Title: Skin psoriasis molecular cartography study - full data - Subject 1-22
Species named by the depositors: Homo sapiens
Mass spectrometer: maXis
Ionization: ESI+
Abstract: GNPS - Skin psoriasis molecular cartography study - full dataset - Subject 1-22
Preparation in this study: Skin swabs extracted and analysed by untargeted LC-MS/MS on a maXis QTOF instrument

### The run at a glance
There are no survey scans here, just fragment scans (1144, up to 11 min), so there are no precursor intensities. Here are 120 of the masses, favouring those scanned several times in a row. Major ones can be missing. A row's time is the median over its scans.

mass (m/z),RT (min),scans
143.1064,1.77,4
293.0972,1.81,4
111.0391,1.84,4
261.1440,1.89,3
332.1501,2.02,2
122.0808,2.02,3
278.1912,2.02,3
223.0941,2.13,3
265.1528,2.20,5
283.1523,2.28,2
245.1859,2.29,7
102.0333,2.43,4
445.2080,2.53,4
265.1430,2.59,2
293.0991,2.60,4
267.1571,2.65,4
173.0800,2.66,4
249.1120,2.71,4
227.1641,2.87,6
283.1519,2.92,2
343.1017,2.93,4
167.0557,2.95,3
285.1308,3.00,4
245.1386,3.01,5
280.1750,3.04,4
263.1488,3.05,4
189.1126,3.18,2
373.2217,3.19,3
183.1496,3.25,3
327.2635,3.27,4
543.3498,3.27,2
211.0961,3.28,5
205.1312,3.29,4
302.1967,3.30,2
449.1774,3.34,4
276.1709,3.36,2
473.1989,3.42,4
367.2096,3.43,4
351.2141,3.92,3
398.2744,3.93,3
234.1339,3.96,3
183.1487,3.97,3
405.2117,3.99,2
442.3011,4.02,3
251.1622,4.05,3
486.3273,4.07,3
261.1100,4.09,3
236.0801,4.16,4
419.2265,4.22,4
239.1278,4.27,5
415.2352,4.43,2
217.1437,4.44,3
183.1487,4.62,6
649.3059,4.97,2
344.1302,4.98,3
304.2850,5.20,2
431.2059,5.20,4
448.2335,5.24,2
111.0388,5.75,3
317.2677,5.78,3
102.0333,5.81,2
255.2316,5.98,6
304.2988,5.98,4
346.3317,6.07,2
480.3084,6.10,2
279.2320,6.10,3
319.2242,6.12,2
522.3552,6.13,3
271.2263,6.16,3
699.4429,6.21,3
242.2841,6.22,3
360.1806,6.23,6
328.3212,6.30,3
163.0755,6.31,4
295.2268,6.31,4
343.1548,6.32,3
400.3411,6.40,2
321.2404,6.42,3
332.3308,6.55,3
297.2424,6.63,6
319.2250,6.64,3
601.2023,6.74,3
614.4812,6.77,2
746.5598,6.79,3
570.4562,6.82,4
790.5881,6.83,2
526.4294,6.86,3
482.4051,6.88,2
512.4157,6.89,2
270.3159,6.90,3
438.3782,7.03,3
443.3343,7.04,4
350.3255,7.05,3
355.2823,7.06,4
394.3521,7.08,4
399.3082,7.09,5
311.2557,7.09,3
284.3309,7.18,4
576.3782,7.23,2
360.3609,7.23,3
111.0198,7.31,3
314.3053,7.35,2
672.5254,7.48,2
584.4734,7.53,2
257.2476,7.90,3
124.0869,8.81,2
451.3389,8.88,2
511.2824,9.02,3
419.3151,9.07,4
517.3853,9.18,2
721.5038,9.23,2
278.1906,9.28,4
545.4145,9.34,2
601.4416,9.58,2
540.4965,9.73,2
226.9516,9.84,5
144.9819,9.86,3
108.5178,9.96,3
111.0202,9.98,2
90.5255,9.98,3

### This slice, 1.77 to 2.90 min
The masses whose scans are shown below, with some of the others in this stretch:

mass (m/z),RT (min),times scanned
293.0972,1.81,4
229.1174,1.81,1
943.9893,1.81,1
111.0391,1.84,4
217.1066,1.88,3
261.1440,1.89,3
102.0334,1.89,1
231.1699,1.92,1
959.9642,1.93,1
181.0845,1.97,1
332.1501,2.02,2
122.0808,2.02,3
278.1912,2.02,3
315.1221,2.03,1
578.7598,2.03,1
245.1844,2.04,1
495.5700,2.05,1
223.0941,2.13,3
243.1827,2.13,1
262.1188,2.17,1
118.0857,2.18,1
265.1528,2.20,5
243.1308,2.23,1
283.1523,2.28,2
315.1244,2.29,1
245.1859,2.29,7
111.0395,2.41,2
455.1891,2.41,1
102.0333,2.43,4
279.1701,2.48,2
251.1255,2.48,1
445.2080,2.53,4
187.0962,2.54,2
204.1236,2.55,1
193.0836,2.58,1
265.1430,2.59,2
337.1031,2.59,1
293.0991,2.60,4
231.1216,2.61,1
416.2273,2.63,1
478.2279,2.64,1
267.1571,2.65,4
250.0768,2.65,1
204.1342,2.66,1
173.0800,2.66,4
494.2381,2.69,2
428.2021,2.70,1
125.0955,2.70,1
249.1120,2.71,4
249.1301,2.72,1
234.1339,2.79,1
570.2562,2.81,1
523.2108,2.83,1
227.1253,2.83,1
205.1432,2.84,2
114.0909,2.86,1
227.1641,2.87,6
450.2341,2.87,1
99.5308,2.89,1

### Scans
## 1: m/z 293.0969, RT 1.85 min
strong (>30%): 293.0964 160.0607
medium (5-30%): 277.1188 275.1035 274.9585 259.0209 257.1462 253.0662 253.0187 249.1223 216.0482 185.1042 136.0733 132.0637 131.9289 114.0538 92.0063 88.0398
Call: [M+H]+ of C10H16N2O8; best candidate, uncertain: EDTA, O=C(O)CN(CCN(CC(=O)O)CC(=O)O)CC(=O)O.

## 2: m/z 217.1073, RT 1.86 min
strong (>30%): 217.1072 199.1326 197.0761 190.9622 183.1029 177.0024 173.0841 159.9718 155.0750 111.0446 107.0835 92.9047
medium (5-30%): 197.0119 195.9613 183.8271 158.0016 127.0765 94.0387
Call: Tentative composition C10H17O5+. Another ion of the same compound would help confirm this. Much of the strong signal is not assigned to this ion.

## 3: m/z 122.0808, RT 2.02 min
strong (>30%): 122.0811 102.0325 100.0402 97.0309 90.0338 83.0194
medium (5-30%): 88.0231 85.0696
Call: No annotation.

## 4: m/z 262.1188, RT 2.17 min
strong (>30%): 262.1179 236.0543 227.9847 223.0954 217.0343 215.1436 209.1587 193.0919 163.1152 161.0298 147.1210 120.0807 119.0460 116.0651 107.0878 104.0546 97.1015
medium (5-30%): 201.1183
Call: Low-mass fragments fit 120.0807 C8H10N+, 97.1015 C7H13+.

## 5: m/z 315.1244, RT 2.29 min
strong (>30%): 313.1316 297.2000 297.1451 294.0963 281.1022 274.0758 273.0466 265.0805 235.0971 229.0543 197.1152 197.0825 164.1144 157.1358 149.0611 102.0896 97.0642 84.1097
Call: Tentative composition C18H19O5+. This scan alone may not settle the call. Much of the strong signal is not assigned to this ion.

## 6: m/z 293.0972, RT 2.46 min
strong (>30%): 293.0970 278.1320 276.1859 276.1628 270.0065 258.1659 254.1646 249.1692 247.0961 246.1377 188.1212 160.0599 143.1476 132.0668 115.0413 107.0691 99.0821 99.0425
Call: [M+H]+ of C10H16N2O8; best candidate, uncertain: EDTA, O=C(O)CN(CCN(CC(=O)O)CC(=O)O)CC(=O)O. Much of the strong signal is not assigned to this ion.

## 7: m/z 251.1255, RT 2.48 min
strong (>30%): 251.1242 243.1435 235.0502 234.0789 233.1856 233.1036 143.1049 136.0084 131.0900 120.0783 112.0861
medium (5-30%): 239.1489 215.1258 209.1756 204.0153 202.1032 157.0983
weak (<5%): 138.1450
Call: Tentative composition C12H20NaO4+. This scan alone may not settle the call.

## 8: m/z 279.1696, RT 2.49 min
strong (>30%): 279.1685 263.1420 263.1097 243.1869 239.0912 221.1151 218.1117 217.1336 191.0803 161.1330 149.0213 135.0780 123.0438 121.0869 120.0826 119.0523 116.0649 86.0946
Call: Tentative composition C15H23N2O3+. This scan alone may not settle the call. Much of the strong signal is not assigned to this ion.

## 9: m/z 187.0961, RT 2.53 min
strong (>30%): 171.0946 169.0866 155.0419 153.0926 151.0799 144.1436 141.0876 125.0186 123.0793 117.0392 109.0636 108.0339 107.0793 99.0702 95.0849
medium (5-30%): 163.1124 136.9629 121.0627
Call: Tentative composition C9H15O4+. Much of the strong signal is not assigned to this ion.

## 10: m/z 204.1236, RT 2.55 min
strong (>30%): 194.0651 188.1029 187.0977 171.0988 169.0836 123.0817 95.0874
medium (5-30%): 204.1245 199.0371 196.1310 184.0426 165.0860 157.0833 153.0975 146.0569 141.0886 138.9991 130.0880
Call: Tentative composition C9H18NO4+. Much of the strong signal is not assigned to this ion.

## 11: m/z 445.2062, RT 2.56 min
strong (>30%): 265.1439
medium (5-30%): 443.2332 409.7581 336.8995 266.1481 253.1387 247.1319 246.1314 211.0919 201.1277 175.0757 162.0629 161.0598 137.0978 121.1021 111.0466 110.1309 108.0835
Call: Tentative composition C21H33O10+. Much of the strong signal is not assigned to this ion.

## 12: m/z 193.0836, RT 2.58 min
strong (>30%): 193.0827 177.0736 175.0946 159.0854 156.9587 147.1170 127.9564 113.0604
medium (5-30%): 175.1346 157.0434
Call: Low-mass fragments fit 113.0604 C6H9O2+.

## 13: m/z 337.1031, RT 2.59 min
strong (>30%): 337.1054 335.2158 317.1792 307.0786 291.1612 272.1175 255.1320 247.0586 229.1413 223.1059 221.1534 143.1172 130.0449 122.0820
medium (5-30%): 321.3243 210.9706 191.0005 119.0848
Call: Tentative composition C18H18NaO5+. Another ion of the same compound would help confirm this. Much of the strong signal is not assigned to this ion.

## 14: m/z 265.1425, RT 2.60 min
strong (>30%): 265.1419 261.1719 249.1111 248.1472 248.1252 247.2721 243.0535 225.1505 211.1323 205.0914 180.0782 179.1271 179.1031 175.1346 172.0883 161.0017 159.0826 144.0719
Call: Tentative composition C15H21O4+. Possibly formed in the source. Much of the strong signal is not assigned to this ion.

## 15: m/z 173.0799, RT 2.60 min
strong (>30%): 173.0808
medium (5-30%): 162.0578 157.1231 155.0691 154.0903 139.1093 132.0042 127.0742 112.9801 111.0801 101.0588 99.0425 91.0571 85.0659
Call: Tentative composition C8H13O4+.

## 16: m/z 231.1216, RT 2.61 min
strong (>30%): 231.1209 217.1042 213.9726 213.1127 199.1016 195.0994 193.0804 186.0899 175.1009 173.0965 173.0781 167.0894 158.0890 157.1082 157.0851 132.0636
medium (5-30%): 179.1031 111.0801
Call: Tentative composition C11H19O5+. This scan alone may not settle the call. Much of the strong signal is not assigned to this ion.

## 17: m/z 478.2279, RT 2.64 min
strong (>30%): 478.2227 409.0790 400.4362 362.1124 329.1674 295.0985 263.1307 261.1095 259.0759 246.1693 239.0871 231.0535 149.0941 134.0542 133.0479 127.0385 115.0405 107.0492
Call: Composition C21H36NO11+; not identified further.

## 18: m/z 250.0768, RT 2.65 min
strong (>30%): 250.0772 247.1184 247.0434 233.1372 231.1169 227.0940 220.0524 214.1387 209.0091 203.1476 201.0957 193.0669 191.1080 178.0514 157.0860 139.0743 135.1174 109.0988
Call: Not annotated.

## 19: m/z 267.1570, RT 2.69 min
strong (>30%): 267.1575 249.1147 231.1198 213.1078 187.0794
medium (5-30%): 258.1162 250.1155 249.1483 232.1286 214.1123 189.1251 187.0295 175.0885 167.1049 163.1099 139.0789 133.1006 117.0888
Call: Tentative composition C15H23O4+. This scan alone may not settle the call. Much of the strong signal is not assigned to this ion.

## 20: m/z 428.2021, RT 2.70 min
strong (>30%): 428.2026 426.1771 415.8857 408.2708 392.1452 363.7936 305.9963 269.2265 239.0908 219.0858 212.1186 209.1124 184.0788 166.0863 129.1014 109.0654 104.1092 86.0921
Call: Tentative composition C17H35NO9P+. This scan alone may not settle the call.

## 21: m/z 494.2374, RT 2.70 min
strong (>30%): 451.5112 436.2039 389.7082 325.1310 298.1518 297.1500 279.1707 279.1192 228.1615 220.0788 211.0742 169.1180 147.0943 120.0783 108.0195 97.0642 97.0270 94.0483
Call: Tentative composition C25H36NO9+. This scan alone may not settle the call.

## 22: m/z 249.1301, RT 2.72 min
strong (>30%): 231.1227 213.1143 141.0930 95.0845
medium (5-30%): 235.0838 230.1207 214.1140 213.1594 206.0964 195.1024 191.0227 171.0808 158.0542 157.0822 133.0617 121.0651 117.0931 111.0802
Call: No annotation.

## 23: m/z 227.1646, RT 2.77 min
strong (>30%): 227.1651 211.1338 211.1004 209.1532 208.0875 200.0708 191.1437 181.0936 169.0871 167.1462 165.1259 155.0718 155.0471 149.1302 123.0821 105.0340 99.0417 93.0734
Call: Composition C13H23O3+; not identified further. Much of the strong signal is not assigned to this ion.

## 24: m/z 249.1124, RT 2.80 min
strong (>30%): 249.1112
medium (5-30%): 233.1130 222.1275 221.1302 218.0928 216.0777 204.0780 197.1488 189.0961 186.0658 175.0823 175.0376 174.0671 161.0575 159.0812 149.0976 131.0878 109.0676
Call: Composition C14H17O4+; not identified further.

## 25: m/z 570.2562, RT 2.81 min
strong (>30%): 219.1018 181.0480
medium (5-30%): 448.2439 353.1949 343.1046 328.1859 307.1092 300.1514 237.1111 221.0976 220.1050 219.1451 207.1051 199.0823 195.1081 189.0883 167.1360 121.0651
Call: Tentative composition C27H40NO12+. This scan alone may not settle the call.
Peaks:
- 121.0651 C8H9O+
- 181.0480 C9H9O4+
- 199.0823 C6H15O7+
- 207.1051 C15H13N+•
- 219.1018 C13H15O3+
- 237.1111 C13H17O4+
- 307.1092 C23H15O+
- 343.1046 C15H19O9+
- 353.1949 C19H29O6+

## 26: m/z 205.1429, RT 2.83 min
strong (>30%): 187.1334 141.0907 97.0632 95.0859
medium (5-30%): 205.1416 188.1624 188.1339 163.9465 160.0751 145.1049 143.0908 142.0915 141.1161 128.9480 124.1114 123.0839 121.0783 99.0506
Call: Composition C10H21O4+; not identified further. This scan alone may not settle the call. Much of the strong signal is not assigned to this ion.

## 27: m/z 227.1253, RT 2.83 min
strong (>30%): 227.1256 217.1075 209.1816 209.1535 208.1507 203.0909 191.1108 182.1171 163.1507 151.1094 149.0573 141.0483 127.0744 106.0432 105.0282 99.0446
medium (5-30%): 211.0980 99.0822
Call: Tentative composition C10H20NaO4+. Another ion of the same compound would help confirm this. Much of the strong signal is not assigned to this ion.

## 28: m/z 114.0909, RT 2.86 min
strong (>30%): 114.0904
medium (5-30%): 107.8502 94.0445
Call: Composition C6H12NO+; not identified further. This scan alone may not settle the call.

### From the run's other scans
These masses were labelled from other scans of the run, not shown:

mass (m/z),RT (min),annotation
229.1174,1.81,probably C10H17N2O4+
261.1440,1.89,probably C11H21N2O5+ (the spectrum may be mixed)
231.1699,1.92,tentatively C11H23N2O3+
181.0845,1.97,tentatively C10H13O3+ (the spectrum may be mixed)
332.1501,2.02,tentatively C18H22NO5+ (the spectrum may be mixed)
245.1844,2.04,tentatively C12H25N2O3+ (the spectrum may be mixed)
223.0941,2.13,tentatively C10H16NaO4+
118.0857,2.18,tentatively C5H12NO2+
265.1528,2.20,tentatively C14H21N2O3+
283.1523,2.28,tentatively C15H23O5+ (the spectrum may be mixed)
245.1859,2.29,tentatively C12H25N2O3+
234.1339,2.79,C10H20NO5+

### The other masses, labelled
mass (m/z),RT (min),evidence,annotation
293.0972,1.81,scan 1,"tentatively EDTA, C10H16N2O8 [M+H]+, usually a lab contaminant"
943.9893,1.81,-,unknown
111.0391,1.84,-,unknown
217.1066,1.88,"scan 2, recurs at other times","tentatively C10H17O5+ (the spectrum may be mixed) (perhaps background, or a peak's tail)"
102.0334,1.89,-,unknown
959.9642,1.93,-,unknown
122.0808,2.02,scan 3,unknown
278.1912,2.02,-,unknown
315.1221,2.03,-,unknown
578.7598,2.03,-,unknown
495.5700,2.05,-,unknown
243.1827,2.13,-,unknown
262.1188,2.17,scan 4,unknown
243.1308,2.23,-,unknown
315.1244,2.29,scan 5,tentatively C18H19O5+ (the spectrum may be mixed)
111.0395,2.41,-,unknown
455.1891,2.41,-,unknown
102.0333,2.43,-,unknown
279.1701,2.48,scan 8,tentatively C15H23N2O3+ (the spectrum may be mixed)
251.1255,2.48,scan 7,tentatively C12H20NaO4+
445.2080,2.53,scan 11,tentatively C21H33O10+ (the spectrum may be mixed)
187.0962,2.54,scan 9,tentatively C9H15O4+ (the spectrum may be mixed)
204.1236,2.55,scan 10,tentatively C9H18NO4+ (the spectrum may be mixed)
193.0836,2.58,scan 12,unknown
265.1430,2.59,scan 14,tentatively C15H21O4+ (the spectrum may be mixed)
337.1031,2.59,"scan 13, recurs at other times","tentatively C18H18NaO5+ (the spectrum may be mixed) (perhaps background, or a peak's tail)"
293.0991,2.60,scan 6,"tentatively EDTA, C10H16N2O8 [M+H]+ (the spectrum may be mixed), usually a lab contaminant"
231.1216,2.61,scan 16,tentatively C11H19O5+ (the spectrum may be mixed)
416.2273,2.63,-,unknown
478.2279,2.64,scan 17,probably C21H36NO11+
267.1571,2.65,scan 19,tentatively C15H23O4+ (the spectrum may be mixed)
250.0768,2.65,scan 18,unknown
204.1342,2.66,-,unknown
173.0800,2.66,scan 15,tentatively C8H13O4+
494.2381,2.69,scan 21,tentatively C25H36NO9+
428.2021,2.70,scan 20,tentatively C17H35NO9P+
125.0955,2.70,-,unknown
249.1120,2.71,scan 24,probably C14H17O4+
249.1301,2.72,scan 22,unknown
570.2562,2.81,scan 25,tentatively C27H40NO12+
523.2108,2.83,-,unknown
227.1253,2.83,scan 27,tentatively C10H20NaO4+ (the spectrum may be mixed)
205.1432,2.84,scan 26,probably C10H21O4+ (the spectrum may be mixed)
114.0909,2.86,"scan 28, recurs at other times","probably C6H12NO+ (perhaps background, or a peak's tail)"
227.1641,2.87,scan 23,probably C13H23O3+ (the spectrum may be mixed)
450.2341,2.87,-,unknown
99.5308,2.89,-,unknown